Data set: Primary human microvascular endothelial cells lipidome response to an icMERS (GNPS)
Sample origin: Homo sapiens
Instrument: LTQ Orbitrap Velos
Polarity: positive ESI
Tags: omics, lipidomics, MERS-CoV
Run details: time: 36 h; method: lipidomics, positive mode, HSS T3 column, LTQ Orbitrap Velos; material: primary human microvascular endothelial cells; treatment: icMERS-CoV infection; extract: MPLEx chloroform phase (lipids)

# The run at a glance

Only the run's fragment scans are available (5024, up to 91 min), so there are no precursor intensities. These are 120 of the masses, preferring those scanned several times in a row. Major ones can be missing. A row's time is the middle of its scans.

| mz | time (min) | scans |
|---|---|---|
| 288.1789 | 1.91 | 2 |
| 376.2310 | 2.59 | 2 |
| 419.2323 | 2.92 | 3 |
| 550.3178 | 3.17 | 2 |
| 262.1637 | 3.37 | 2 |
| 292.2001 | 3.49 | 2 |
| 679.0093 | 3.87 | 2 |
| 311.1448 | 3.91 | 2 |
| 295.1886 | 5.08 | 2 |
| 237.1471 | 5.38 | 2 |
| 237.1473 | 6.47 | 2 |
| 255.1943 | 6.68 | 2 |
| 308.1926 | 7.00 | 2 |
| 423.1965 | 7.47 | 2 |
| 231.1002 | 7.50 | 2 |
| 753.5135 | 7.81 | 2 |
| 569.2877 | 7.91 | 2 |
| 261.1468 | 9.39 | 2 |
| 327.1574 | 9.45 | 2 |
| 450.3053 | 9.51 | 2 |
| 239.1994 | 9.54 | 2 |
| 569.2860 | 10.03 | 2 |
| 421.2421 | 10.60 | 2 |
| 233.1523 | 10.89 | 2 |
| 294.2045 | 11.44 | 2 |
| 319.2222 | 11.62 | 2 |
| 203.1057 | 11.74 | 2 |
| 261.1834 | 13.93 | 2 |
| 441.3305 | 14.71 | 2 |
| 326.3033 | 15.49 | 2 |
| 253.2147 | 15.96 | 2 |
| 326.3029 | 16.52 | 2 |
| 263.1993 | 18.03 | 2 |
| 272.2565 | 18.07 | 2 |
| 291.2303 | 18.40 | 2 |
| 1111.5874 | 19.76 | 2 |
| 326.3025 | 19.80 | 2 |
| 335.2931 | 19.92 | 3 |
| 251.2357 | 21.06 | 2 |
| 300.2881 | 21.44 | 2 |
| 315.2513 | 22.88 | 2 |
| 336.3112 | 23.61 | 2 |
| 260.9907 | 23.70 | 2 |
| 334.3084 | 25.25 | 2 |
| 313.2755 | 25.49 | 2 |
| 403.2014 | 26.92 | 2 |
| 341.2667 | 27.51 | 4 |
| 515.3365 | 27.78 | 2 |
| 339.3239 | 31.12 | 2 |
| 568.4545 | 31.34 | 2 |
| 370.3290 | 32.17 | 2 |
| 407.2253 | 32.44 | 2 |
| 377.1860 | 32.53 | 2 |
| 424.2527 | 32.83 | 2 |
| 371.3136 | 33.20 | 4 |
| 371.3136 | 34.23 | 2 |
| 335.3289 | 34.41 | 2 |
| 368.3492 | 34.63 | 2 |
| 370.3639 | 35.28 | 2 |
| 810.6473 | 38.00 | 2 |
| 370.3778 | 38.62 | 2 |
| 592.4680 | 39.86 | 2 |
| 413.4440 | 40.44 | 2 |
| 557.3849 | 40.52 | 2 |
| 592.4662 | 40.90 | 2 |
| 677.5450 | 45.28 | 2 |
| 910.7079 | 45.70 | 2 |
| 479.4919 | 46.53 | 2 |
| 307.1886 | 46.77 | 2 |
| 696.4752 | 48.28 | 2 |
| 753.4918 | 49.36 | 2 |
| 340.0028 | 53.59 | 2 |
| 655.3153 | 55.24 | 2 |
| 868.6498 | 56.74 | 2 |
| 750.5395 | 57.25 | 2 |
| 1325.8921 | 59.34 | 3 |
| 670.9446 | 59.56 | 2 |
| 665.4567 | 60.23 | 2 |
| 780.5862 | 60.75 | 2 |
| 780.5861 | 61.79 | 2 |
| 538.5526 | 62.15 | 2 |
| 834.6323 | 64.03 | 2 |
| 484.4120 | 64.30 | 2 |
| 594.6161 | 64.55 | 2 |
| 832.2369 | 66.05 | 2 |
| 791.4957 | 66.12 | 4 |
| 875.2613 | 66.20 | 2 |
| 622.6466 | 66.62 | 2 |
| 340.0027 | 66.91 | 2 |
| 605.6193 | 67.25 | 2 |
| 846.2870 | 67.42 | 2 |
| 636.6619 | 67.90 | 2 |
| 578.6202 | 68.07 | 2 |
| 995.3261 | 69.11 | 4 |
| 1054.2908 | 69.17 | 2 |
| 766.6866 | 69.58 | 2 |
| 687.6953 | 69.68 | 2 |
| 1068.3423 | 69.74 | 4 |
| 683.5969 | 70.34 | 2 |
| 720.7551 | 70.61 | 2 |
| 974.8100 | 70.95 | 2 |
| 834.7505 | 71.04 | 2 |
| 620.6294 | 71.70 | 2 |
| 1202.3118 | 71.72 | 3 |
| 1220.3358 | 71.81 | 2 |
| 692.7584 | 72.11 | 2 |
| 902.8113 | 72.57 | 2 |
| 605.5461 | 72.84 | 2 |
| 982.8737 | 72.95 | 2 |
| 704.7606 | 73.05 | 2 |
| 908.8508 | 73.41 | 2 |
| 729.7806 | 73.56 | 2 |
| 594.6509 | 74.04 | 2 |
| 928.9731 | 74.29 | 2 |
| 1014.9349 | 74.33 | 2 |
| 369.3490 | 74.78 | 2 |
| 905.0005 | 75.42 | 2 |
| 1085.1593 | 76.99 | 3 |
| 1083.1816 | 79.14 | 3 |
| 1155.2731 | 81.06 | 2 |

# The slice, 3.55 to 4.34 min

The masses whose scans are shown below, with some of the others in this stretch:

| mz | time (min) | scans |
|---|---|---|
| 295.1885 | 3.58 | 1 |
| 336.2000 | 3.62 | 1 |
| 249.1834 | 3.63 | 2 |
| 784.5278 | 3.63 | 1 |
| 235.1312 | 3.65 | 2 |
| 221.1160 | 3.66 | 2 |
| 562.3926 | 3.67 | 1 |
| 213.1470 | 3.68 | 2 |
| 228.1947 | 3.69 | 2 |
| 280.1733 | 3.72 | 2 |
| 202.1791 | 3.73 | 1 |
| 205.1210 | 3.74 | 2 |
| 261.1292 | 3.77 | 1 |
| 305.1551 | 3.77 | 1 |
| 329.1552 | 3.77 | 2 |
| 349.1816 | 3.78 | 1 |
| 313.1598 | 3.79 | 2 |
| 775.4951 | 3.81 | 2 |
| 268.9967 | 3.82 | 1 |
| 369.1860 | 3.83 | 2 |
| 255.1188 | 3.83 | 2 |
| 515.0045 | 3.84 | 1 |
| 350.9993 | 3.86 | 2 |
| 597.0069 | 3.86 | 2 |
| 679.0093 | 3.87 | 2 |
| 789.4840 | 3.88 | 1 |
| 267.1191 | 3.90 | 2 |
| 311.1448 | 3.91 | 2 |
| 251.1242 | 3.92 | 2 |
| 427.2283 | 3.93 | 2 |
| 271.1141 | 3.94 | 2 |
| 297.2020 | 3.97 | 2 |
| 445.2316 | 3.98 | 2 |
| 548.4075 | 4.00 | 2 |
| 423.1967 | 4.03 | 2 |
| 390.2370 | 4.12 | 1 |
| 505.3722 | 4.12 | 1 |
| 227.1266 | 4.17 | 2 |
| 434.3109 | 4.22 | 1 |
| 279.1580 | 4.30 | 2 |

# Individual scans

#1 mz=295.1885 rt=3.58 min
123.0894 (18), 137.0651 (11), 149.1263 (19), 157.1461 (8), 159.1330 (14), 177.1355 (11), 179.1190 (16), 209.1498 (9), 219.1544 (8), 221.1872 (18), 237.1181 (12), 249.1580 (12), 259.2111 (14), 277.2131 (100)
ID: Composition C17H27O4+; not identified further. A better scan would help confirm this. Some main peaks are unassigned, so the spectrum may be mixed.

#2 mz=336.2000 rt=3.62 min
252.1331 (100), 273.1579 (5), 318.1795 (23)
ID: Tentative composition C15H30NO7+. Another ion of the same compound would help confirm this. Some main peaks are unassigned, so the spectrum may be mixed.

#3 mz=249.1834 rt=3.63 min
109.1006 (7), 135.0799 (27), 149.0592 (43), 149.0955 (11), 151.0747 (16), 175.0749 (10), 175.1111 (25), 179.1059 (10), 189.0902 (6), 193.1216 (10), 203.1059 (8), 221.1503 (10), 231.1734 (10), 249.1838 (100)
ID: Ion C16H25O2+, likely [M+H]+ of C16H24O2; structure open. Estimated probability 0.94.
Peaks:
  249.1838 precursor
  231.1734 C16H23O+ (loss of H2O)
  193.1216 C12H17O2+ (loss of C4H8)
  179.1059 C11H15O2+ (loss of C5H10)
  175.1111 C12H15O+ (loss of C4H10O)
  151.0747 C9H11O2+ (loss of C7H14)
  149.0955 C10H13O+
  149.0592 C9H9O2+
  135.0799 C9H11O+
  109.1006 C8H13+

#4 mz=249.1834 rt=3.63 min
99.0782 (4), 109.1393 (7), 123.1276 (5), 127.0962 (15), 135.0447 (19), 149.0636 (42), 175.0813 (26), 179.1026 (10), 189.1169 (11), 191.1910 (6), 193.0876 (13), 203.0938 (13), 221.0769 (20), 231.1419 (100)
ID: Tentative composition C16H25O2+. A better scan would help confirm this. Some main peaks are unassigned, so the spectrum may be mixed.

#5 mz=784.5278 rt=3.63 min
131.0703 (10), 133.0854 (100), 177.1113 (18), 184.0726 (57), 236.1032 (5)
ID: Fragments with one fitting formula: 133.0854 C6H13O3+, 131.0703 C6H11O3+. Possible markers: 133.0854 (polyethylene glycol unit).

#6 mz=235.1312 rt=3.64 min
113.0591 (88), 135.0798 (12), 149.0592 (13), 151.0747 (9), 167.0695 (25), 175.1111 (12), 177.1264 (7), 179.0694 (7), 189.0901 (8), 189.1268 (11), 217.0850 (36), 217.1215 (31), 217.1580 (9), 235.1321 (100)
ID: Ion C14H19O3+, likely [M+H]+ of C14H18O3; structure open. Estimated probability 0.93.
Peaks:
  235.1321 precursor
  217.1215 C14H17O2+ (loss of H2O)
  189.1268 C13H17O+ (loss of CH2O2)
  189.0901 C12H13O2+ (loss of C2H6O)
  179.0694 C10H11O3+ (loss of C4H8)
  177.1264 C12H17O+ (loss of C2H2O2)
  175.1111 C12H15O+ (loss of C2H4O2)
  167.0695 C9H11O3+ (loss of C5H8)
  151.0747 C9H11O2+ (loss of C5H8O)
  149.0592 C9H9O2+ (loss of C5H10O)
  135.0798 C9H11O+
  113.0591 C6H9O2+

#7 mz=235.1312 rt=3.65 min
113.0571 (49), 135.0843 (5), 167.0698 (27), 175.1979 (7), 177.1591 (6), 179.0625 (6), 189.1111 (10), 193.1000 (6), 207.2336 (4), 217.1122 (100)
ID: Composition C14H19O3+; not identified further. A better scan would help confirm this. Some main peaks are unassigned, so the spectrum may be mixed.

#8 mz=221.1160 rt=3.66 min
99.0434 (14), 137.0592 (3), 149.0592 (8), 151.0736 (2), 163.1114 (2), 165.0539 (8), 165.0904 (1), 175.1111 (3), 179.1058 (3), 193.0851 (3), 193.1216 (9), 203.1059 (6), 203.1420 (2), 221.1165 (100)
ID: Composition C13H17O3+; not identified further. Estimated probability 1.00.
Peaks:
  221.1165 precursor
  203.1059 C13H15O2+ (loss of H2O)
  193.1216 C12H17O2+ (loss of CO)
  193.0851 C11H13O3+ (loss of C2H4)
  179.1058 C11H15O2+ (loss of C2H2O)
  175.1111 C12H15O+ (loss of CH2O2)
  165.0904 C10H13O2+ (loss of C3H4O)
  165.0539 C9H9O3+ (loss of C4H8)
  163.1114 C11H15O+ (loss of C2H2O2)
  149.0592 C9H9O2+ (loss of C4H8O)
  137.0592 C8H9O2+ (loss of C5H8O)
  99.0434 C5H7O2+

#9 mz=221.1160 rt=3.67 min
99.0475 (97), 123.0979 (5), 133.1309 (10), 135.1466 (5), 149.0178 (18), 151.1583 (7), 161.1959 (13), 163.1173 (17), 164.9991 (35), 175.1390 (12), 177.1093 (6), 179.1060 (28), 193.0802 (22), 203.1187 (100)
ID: Composition C13H17O3+; not identified further. A better scan would help confirm this. Some main peaks are unassigned, so the spectrum may be mixed.

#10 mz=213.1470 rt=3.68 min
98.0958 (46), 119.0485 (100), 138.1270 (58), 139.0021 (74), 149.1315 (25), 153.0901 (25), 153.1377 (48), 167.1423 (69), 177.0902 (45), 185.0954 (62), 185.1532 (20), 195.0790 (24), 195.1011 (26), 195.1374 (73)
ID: Tentative composition C12H21O3+. A better scan would help confirm this.

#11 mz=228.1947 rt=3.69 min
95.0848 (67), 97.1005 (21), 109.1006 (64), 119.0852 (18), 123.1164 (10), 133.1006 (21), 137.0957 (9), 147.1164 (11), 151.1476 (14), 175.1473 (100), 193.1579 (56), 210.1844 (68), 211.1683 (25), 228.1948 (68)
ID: Composition C13H26NO2+; not identified further. Estimated probability 1.00. Likely class: Fatty Acyls.
Peaks:
  228.1948 precursor
  211.1683 C13H23O2+ (loss of NH3)
  210.1844 C13H24NO+ (loss of H2O)
  193.1579 C13H21O+ (loss of H2O + NH3)
  175.1473 C13H19+ (loss of 2 H2O + NH3)
  151.1476 C11H19+ (loss of C2H7NO2)
  147.1164 C11H15+
  133.1006 C10H13+
  123.1164 C9H15+
  119.0852 C9H11+
  109.1006 C8H13+
  97.1005 C7H13+
  95.0848 C7H11+

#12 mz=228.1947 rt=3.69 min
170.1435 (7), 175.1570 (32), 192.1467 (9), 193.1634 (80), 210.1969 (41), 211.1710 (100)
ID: Composition C13H26NO2+; not identified further. A better scan would help confirm this.

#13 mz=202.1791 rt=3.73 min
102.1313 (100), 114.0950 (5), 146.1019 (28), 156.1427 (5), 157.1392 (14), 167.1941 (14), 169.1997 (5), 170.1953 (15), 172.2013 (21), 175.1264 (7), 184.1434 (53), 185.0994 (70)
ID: Tentative composition C11H24NO2+. Some main peaks are unassigned, so the spectrum may be mixed.

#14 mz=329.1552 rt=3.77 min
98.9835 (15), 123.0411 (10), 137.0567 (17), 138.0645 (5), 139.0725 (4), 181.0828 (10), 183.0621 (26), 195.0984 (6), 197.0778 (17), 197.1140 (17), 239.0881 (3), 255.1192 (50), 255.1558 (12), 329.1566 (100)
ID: Mass differences fit C2H2O3 to 255.1558, C5H8O4 to 197.1140. Tentative formulas, best first: C14H26NaO7+, score 0.16.

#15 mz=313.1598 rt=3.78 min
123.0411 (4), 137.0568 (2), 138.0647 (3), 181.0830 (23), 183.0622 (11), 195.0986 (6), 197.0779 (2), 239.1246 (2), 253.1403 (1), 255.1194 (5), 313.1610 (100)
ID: Ion C14H26NaO6+, likely [M+Na]+ of C14H26O6; structure open. Estimated probability 0.87.
Peaks:
  313.1610 precursor
  255.1194 C11H20NaO5+ (loss of C3H6O)
  253.1403 C12H22NaO4+ (loss of C2H4O2)
  239.1246 C11H20NaO4+ (loss of C3H6O2)
  197.0779 C8H14NaO4+
  195.0986 C9H16NaO3+
  183.0622 C7H12NaO4+
  181.0830 C8H14NaO3+
  137.0568 C6H10NaO2+
  123.0411 C5H8NaO2+

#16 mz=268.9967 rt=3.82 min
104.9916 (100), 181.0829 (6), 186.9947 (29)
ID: Likely salt cluster ion: C6H9O6Na4+. A better scan would help confirm this. Estimated probability 0.95.

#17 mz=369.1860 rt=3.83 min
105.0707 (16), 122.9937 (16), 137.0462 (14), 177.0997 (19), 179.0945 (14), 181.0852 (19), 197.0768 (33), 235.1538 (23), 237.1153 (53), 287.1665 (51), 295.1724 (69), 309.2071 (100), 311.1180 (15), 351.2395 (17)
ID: Tentative composition C17H30NaO7+. A better scan would help confirm this. Some main peaks are unassigned, so the spectrum may be mixed.

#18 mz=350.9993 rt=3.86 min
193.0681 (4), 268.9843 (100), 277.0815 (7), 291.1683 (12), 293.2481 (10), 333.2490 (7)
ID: Likely salt cluster ion: C8H12O8Na5+. A better scan would help confirm this. Estimated probability 0.95.

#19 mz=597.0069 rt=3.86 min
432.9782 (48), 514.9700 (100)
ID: Likely salt cluster ion: C14H21O14Na8+. A better scan would help confirm this. Estimated probability 0.92.

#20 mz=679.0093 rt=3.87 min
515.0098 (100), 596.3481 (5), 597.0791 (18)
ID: Reads as inorganic or metal-containing ion. A better scan would help confirm this. Estimated probability 0.76.

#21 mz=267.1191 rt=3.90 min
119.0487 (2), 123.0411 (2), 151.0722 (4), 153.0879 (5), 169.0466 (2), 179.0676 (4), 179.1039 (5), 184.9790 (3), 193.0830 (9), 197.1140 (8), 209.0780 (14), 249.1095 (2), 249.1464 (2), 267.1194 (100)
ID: Tentative composition C12H20NaO5+. This spectrum alone may not be enough to confirm it. Estimated probability 0.75.
Peaks:
  267.1194 precursor
  249.1095 C12H18NaO4+ (loss of H2O)
  209.0780 C9H14NaO4+ (loss of C3H6O)
  197.1140 C9H18NaO3+ (loss of C3H2O2)
  193.0830 C9H14NaO3+ (loss of C3H6O2)
  179.1039 C9H16NaO2+ (loss of C3H4O3)
  179.0676 C8H12NaO3+ (loss of C4H8O2)
  169.0466 C6H10NaO4+ (loss of C6H10O)
  153.0879 C7H14NaO2+
  151.0722 C7H12NaO2+
  123.0411 C5H8NaO2+
  119.0487 C8H7O+

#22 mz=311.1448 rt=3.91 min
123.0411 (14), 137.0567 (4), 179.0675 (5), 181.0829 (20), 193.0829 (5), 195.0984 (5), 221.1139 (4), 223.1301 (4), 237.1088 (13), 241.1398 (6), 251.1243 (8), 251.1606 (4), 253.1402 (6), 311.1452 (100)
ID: Tentative composition C14H24NaO6+. Estimated probability 0.87.
Peaks:
  311.1452 precursor
  253.1402 C12H22NaO4+ (loss of C2H2O2)
  251.1243 C12H20NaO4+ (loss of C2H4O2)
  241.1398 C11H22NaO4+ (loss of C3H2O2)
  237.1088 C11H18NaO4+ (loss of C3H6O2)
  223.1301 C11H20NaO3+ (loss of C3H4O3)
  221.1139 C11H18NaO3+ (loss of C3H6O3)
  195.0984 C9H16NaO3+
  193.0829 C9H14NaO3+
  181.0829 C8H14NaO3+
  179.0675 C8H12NaO3+
  137.0567 C6H10NaO2+
  123.0411 C5H8NaO2+

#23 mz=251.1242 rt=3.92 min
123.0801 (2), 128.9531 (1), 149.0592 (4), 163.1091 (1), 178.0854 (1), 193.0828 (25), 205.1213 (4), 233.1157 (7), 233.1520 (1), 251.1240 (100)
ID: Ion C12H20NaO4+, likely [M+Na]+ of C12H20O4; structure open. Estimated probability 0.83.
Peaks:
  251.1240 precursor
  193.0828 C9H14NaO3+ (loss of C3H6O)
  163.1091 C9H16NaO+ (loss of C3H4O3)
  149.0592 C9H9O2+
  123.0801 C8H11O+

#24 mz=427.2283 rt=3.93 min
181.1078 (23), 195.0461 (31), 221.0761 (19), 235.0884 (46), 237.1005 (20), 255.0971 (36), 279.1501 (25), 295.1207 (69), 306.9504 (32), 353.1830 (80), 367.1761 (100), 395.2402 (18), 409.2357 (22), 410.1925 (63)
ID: Composition C20H36NaO8+; not identified further. A better scan would help confirm this. Some main peaks are unassigned, so the spectrum may be mixed.

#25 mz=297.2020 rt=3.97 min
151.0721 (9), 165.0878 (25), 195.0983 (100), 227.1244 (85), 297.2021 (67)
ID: Tentative formulas, best first: C15H30NaO4+, score 0.09.

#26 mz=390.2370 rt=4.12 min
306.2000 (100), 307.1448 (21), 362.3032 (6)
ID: Composition C21H32N3O4+; not identified further. A better scan would help confirm this. Some main peaks are unassigned, so the spectrum may be mixed.

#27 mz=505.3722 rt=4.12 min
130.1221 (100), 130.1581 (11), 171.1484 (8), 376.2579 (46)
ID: Fragments with one fitting formula: 171.1484 C9H19N2O+, 130.1581 C8H20N+, 130.1221 C7H16NO+. Tentative formulas, best first: C28H49N4O4+, score 0.23.

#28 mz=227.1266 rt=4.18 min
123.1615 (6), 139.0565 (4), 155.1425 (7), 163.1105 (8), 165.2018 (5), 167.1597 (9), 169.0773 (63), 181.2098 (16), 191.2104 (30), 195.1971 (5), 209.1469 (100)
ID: Composition C12H19O4+; not identified further. A better scan would help confirm this. Some main peaks are unassigned, so the spectrum may be mixed.

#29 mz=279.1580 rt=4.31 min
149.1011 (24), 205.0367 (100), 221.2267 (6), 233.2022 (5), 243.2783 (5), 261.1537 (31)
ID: Composition C16H23O4+; not identified further. A better scan would help confirm this. Some main peaks are unassigned, so the spectrum may be mixed.

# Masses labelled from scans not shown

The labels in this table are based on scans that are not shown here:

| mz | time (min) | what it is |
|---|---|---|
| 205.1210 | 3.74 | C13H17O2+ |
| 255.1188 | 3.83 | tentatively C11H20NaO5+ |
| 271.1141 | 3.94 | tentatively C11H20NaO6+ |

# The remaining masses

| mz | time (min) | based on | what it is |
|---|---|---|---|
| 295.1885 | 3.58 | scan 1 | probably C17H27O4+ (the spectrum may be mixed) |
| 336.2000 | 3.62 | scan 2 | tentatively C15H30NO7+ (the spectrum may be mixed) |
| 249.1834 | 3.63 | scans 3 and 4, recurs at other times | probably C16H24O2 [M+H]+ (perhaps background, or a peak's tail) |
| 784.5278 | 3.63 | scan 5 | unknown |
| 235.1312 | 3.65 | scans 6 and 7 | probably C14H18O3 [M+H]+ |
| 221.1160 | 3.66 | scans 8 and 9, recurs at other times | C13H17O3+ (perhaps background, or a peak's tail) |
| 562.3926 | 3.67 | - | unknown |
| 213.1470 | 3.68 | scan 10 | tentatively C12H21O3+ |
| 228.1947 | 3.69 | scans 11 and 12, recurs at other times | C13H26NO2+ (perhaps background, or a peak's tail) |
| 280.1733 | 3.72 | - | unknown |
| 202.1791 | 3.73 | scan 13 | tentatively C11H24NO2+ (the spectrum may be mixed) |
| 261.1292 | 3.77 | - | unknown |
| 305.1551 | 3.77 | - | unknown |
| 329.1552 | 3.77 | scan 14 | unknown |
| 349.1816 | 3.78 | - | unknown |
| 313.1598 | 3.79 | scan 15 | probably C14H26O6 [M+Na]+ |
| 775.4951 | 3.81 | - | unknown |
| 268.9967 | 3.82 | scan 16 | probably a salt cluster ion |
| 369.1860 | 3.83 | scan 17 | tentatively C17H30NaO7+ (the spectrum may be mixed) |
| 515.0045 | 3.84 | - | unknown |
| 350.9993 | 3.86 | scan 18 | probably a salt cluster ion |
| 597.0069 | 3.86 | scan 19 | probably a salt cluster ion |
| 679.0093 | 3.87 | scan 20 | probably an inorganic or metal-containing ion |
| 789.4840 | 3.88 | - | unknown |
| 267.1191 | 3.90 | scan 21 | tentatively C12H20NaO5+ |
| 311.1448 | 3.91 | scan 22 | tentatively C14H24NaO6+ |
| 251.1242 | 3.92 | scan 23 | probably C12H20O4 [M+Na]+ |
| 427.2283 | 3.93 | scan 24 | probably C20H36NaO8+ (the spectrum may be mixed) |
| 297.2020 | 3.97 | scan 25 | unknown |
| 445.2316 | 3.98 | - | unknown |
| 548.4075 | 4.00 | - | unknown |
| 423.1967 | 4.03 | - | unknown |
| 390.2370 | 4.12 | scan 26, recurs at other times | probably C21H32N3O4+ (the spectrum may be mixed) (perhaps background, or a peak's tail) |
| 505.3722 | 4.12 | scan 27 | unknown |
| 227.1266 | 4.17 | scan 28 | probably C12H19O4+ (the spectrum may be mixed) |
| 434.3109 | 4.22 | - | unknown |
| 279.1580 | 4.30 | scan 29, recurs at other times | probably C16H23O4+ (the spectrum may be mixed) (perhaps background, or a peak's tail) |